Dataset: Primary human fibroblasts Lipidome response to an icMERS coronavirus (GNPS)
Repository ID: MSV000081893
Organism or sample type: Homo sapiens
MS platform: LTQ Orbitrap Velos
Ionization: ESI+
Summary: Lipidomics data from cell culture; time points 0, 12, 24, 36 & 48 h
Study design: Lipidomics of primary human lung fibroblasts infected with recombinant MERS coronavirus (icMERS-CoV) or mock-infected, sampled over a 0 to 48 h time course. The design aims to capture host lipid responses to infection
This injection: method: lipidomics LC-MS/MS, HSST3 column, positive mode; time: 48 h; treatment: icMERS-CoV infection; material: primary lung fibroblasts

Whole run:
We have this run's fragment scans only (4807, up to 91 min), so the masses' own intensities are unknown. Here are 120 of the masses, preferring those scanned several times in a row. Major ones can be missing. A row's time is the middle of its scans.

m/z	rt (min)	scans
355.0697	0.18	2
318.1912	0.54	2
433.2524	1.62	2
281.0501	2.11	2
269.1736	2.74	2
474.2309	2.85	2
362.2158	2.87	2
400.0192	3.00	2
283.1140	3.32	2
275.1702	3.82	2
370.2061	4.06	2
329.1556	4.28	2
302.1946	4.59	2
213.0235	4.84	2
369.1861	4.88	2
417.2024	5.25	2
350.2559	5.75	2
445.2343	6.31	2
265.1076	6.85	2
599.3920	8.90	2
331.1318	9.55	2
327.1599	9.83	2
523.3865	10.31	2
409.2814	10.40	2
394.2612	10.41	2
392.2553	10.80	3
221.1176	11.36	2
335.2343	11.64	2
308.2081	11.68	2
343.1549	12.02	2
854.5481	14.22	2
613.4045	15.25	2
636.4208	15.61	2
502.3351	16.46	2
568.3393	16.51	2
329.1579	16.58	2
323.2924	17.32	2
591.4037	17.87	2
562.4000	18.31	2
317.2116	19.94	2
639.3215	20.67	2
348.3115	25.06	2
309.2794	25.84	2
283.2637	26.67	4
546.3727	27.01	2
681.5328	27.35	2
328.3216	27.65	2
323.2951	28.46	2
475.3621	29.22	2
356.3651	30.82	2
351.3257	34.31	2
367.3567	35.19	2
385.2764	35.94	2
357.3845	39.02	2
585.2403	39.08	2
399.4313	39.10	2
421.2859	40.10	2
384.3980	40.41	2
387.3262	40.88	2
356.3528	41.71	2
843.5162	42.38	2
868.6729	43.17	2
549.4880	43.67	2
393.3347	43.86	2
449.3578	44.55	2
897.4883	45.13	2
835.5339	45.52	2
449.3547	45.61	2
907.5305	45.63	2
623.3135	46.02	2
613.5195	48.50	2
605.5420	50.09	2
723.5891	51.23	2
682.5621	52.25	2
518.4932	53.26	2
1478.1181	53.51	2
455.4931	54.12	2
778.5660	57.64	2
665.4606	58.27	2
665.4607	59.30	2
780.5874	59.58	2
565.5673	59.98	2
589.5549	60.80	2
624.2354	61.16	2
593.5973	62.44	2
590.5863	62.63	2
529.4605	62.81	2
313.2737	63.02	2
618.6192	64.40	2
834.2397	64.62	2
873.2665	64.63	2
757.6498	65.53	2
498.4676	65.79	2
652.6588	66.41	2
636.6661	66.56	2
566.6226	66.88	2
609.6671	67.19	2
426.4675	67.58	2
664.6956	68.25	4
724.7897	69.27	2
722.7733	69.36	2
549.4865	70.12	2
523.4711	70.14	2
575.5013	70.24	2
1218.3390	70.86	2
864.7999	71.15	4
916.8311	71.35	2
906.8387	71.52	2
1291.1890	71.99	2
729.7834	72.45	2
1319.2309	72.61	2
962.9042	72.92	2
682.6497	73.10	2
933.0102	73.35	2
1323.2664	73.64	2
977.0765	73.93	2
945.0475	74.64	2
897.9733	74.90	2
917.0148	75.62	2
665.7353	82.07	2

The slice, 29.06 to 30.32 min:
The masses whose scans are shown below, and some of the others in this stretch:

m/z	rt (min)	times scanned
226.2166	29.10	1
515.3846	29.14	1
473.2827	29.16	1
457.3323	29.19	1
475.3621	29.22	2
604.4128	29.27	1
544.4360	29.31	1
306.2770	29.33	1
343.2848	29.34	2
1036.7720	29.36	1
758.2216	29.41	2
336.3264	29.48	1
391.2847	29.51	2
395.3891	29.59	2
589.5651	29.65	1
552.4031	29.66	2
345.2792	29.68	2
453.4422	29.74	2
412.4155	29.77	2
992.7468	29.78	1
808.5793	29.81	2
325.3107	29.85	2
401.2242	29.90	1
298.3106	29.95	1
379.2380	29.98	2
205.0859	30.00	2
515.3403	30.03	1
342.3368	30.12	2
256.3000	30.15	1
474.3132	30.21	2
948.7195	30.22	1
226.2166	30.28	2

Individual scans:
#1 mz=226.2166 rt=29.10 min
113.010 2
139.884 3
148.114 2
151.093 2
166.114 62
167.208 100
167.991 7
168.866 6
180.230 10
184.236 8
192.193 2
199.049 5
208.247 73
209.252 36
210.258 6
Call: Best ion formula, uncertain: C14H28NO+. This scan alone may not settle the call. Some main peaks are unassigned, so the spectrum may be mixed.

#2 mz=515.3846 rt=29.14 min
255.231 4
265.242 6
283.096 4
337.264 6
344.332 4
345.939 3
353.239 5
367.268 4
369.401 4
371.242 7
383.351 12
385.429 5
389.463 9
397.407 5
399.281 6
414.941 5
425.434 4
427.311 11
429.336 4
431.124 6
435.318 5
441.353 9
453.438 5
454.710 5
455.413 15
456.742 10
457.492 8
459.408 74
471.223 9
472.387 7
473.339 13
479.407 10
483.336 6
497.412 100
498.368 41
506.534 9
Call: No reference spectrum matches. Formula: undetermined. Losses from the precursor: HCl to 479.407, C3H6 to 473.339.

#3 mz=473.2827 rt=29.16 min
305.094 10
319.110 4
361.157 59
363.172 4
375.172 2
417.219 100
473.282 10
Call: Ion C28H42O4P+, likely [M+H]+ of C28H41O4P; structure open.
Peak assignments:
305.094: C16H18O4P+ (loss of C12H24)
361.157: C20H26O4P+ (loss of C8H16)
417.219: C24H34O4P+ (loss of C4H8)
473.282: C28H42O4P+ precursor
Possible structures for C28H41O4P [M+H]+ (probability):
CC(C)(C)c1cc2c(c(C(C)(C)C)c1)OP(=O)(O)Oc1c-2cc(C(C)(C)C)cc1C(C)(C)C: 0.40
CCCc1cc2c(c(C(C)(C)C)c1)OP(=O)(O)Oc1c(cc(CCC)cc1C(C)(C)C)CC2: 0.03
other: 0.57

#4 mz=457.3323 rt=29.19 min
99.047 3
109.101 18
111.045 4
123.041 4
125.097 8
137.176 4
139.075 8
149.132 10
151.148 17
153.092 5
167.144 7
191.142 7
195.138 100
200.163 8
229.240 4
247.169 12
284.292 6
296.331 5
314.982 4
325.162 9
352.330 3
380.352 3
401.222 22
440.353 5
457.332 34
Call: Best ion formula, uncertain: C29H45O4+. This scan alone may not settle the call.
Peak assignments:
109.101: C8H13+
125.097: C8H13O+
139.075: C8H11O2+
149.132: C11H17+
151.148: C11H19+
153.092: C9H13O2+
167.144: C11H19O+
191.142: C13H19O+
195.138: C12H19O2+
247.169: C16H23O2+
457.332: C29H45O4+ precursor

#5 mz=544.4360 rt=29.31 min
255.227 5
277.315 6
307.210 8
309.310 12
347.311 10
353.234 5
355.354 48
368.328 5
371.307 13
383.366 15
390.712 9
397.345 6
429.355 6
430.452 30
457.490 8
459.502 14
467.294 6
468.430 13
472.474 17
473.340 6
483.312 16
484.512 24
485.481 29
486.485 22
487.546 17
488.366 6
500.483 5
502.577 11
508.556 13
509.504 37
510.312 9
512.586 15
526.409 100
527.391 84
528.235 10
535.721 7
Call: Best ion formula, uncertain: C34H58NO4+. Some main peaks are unassigned, so the spectrum may be mixed.

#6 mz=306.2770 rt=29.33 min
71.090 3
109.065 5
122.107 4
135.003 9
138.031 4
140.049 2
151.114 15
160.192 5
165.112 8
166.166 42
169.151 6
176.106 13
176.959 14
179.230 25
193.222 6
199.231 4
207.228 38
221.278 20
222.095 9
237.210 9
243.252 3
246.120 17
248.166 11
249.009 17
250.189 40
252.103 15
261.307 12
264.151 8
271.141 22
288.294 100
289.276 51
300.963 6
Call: Best ion formula, uncertain: C18H37NNaO+. This ion alone may not settle the call.

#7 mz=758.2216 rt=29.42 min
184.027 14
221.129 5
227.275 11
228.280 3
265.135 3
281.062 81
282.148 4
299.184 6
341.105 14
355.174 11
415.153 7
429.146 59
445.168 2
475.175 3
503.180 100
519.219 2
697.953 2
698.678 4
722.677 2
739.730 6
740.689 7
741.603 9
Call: Likely siloxane background ion. This scan alone may not settle the call.

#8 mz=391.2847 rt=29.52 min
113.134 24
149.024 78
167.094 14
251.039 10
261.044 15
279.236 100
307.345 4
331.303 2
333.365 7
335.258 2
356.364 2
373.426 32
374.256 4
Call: Best ion formula, uncertain: C24H39O4+. Some main peaks are unassigned, so the spectrum may be mixed.

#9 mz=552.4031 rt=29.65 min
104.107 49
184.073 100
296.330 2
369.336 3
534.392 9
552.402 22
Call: lysophosphatidylcholine; LPC 20:0; C28H58NO7P; [M+H]+. Branching and the place of the chain on the backbone are not determined.
Peak assignments:
104.107: C5H14NO+
184.073: C5H15NO4P+
534.392: C28H57NO6P+ (loss of H2O)
552.402: C28H59NO7P+ precursor

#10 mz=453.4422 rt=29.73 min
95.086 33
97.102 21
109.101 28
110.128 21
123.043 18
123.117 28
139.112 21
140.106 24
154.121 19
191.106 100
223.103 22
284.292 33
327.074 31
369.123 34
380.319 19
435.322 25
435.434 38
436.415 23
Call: Best ion formula, uncertain: C28H57N2O2+.

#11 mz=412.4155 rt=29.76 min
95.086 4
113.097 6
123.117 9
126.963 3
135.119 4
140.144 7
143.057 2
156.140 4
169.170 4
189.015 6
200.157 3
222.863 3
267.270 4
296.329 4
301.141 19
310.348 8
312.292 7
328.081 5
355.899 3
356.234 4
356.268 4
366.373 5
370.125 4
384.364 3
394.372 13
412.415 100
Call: Ion formula C26H54NO2+; adduct and structure open. This scan alone may not settle the call.

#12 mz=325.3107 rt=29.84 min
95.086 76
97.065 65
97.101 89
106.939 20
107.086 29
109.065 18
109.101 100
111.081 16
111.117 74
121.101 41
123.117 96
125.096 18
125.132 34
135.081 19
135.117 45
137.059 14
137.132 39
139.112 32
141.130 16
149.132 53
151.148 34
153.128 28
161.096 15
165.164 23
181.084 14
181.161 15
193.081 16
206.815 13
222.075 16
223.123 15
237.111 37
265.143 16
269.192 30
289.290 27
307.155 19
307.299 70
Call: Ion C21H41O2+, likely [M+H]+ of C21H40O2; structure open.
Peak assignments:
95.086: C7H11+
97.065: C6H9O+
97.101: C7H13+
107.086: C8H11+
109.065: C7H9O+
109.101: C8H13+
111.081: C7H11O+
111.117: C8H15+
121.101: C9H13+
123.117: C9H15+
125.096: C8H13O+
125.132: C9H17+
135.117: C10H15+
137.132: C10H17+ (loss of C11H24O2)
139.112: C9H15O+ (loss of C12H26O)
149.132: C11H17+
151.148: C11H19+ (loss of C10H22O2)
153.128: C10H17O+ (loss of C11H24O)
165.164: C12H21+ (loss of C9H20O2)
289.290: C21H37+ (loss of 2 H2O)
307.299: C21H39O+ (loss of H2O)

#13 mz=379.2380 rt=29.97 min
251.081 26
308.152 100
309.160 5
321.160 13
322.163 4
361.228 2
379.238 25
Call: Ion C24H31N2O2+, likely [M+H]+ of C24H30N2O2; structure open.
Peak assignments:
251.081: C15H11N2O2+ (loss of C9H20)
309.160: C19H21N2O2+ (loss of C5H10)
321.160: C20H21N2O2+ (loss of C4H10)
379.238: C24H31N2O2+ precursor
Possible structures for C24H30N2O2 [M+H]+ (probability):
1,4-bis(pentylamino)anthracene-9,10-dione, CCCCCNc1ccc(NCCCCC)c2c1C(=O)c1ccccc1C2=O: 0.48
1,4-bis(3-methylbutylamino)anthracene-9,10-dione, CC(C)CCNc1ccc(NCCC(C)C)c2c1C(=O)c1ccccc1C2=O: 0.05
1,4-bis(2-methylbutylamino)anthracene-9,10-dione, CCC(C)CNc1ccc(NCC(C)CC)c2c1C(=O)c1ccccc1C2=O: 0.04
1,5-bis(pentylamino)anthracene-9,10-dione, CCCCCNc1cccc2c1C(=O)c1cccc(NCCCCC)c1C2=O: 0.03
other: 0.40

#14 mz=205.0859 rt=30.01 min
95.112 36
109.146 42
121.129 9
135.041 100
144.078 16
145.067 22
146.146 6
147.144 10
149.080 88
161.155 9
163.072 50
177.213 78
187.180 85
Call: Ion formula C12H13O3+; adduct and structure open. This scan alone may not settle the call. Some main peaks are unassigned, so the spectrum may be mixed.

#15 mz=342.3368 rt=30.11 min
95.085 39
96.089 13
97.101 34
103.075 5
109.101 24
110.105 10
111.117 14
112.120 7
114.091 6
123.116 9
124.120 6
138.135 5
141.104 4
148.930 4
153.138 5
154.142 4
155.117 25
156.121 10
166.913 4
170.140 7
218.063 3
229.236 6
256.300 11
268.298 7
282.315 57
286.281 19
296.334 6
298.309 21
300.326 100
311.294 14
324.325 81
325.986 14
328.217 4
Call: Ion C21H44NO2+, likely [M+H]+ of C21H43NO2; structure open.
Peak assignments:
95.085: C7H11+
97.101: C7H13+
103.075: C5H11O2+
109.101: C8H13+
111.117: C8H15+
114.091: C6H12NO+
123.116: C9H15+
256.300: C17H38N+ (loss of C4H6O2)
268.298: C18H38N+ (loss of C3H6O2)
282.315: C19H40N+ (loss of C2H4O2)
298.309: C19H40NO+ (loss of C2H4O)
300.326: C19H42NO+ (loss of C2H2O)
311.294: C20H39O2+ (loss of CH5N)
324.325: C21H42NO+ (loss of H2O)

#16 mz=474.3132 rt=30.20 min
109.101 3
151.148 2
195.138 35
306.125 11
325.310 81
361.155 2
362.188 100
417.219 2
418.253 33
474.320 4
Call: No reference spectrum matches. Ranked ion formulas (unconfirmed): C28H45NO3P+, score 0.11. Losses from the precursor: C4H8 to 418.253.

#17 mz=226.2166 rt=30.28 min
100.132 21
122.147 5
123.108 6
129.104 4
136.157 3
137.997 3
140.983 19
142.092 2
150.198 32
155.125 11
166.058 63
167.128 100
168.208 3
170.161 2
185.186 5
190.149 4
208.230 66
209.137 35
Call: Best ion formula, uncertain: C14H28NO+. This scan alone may not settle the call. Some main peaks are unassigned, so the spectrum may be mixed.

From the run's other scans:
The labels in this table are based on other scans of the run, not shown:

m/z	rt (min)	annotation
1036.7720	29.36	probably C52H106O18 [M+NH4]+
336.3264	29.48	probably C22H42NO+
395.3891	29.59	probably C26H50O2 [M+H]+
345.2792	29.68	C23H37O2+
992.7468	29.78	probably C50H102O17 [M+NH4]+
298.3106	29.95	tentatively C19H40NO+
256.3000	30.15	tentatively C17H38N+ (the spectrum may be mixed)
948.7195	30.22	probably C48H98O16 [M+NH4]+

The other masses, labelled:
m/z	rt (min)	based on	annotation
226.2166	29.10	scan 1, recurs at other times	tentatively C14H28NO+ (the spectrum may be mixed) (perhaps background, or a peak's tail)
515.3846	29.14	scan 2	no label
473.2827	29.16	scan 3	probably C28H41O4P [M+H]+
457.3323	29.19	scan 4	tentatively C29H45O4+
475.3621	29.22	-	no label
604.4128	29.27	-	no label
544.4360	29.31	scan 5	tentatively C34H58NO4+ (the spectrum may be mixed)
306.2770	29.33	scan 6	tentatively C18H37NNaO+
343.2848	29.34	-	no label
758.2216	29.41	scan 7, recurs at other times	probably a siloxane background ion (perhaps background, or a peak's tail)
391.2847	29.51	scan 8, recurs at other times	tentatively C24H39O4+ (the spectrum may be mixed) (perhaps background, or a peak's tail)
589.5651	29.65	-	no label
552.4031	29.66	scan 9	LPC 20:0, C28H58NO7P [M+H]+
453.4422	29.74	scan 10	tentatively C28H57N2O2+
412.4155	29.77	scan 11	probably C26H54NO2+
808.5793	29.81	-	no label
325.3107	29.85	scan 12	probably C21H40O2 [M+H]+
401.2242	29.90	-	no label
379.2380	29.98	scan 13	probably C24H30N2O2 [M+H]+
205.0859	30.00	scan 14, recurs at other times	probably C12H13O3+ (the spectrum may be mixed) (perhaps background, or a peak's tail)
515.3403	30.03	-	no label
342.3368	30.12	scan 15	probably C21H43NO2 [M+H]+
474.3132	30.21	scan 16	no label
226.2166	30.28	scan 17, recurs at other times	tentatively C14H28NO+ (the spectrum may be mixed) (perhaps background, or a peak's tail)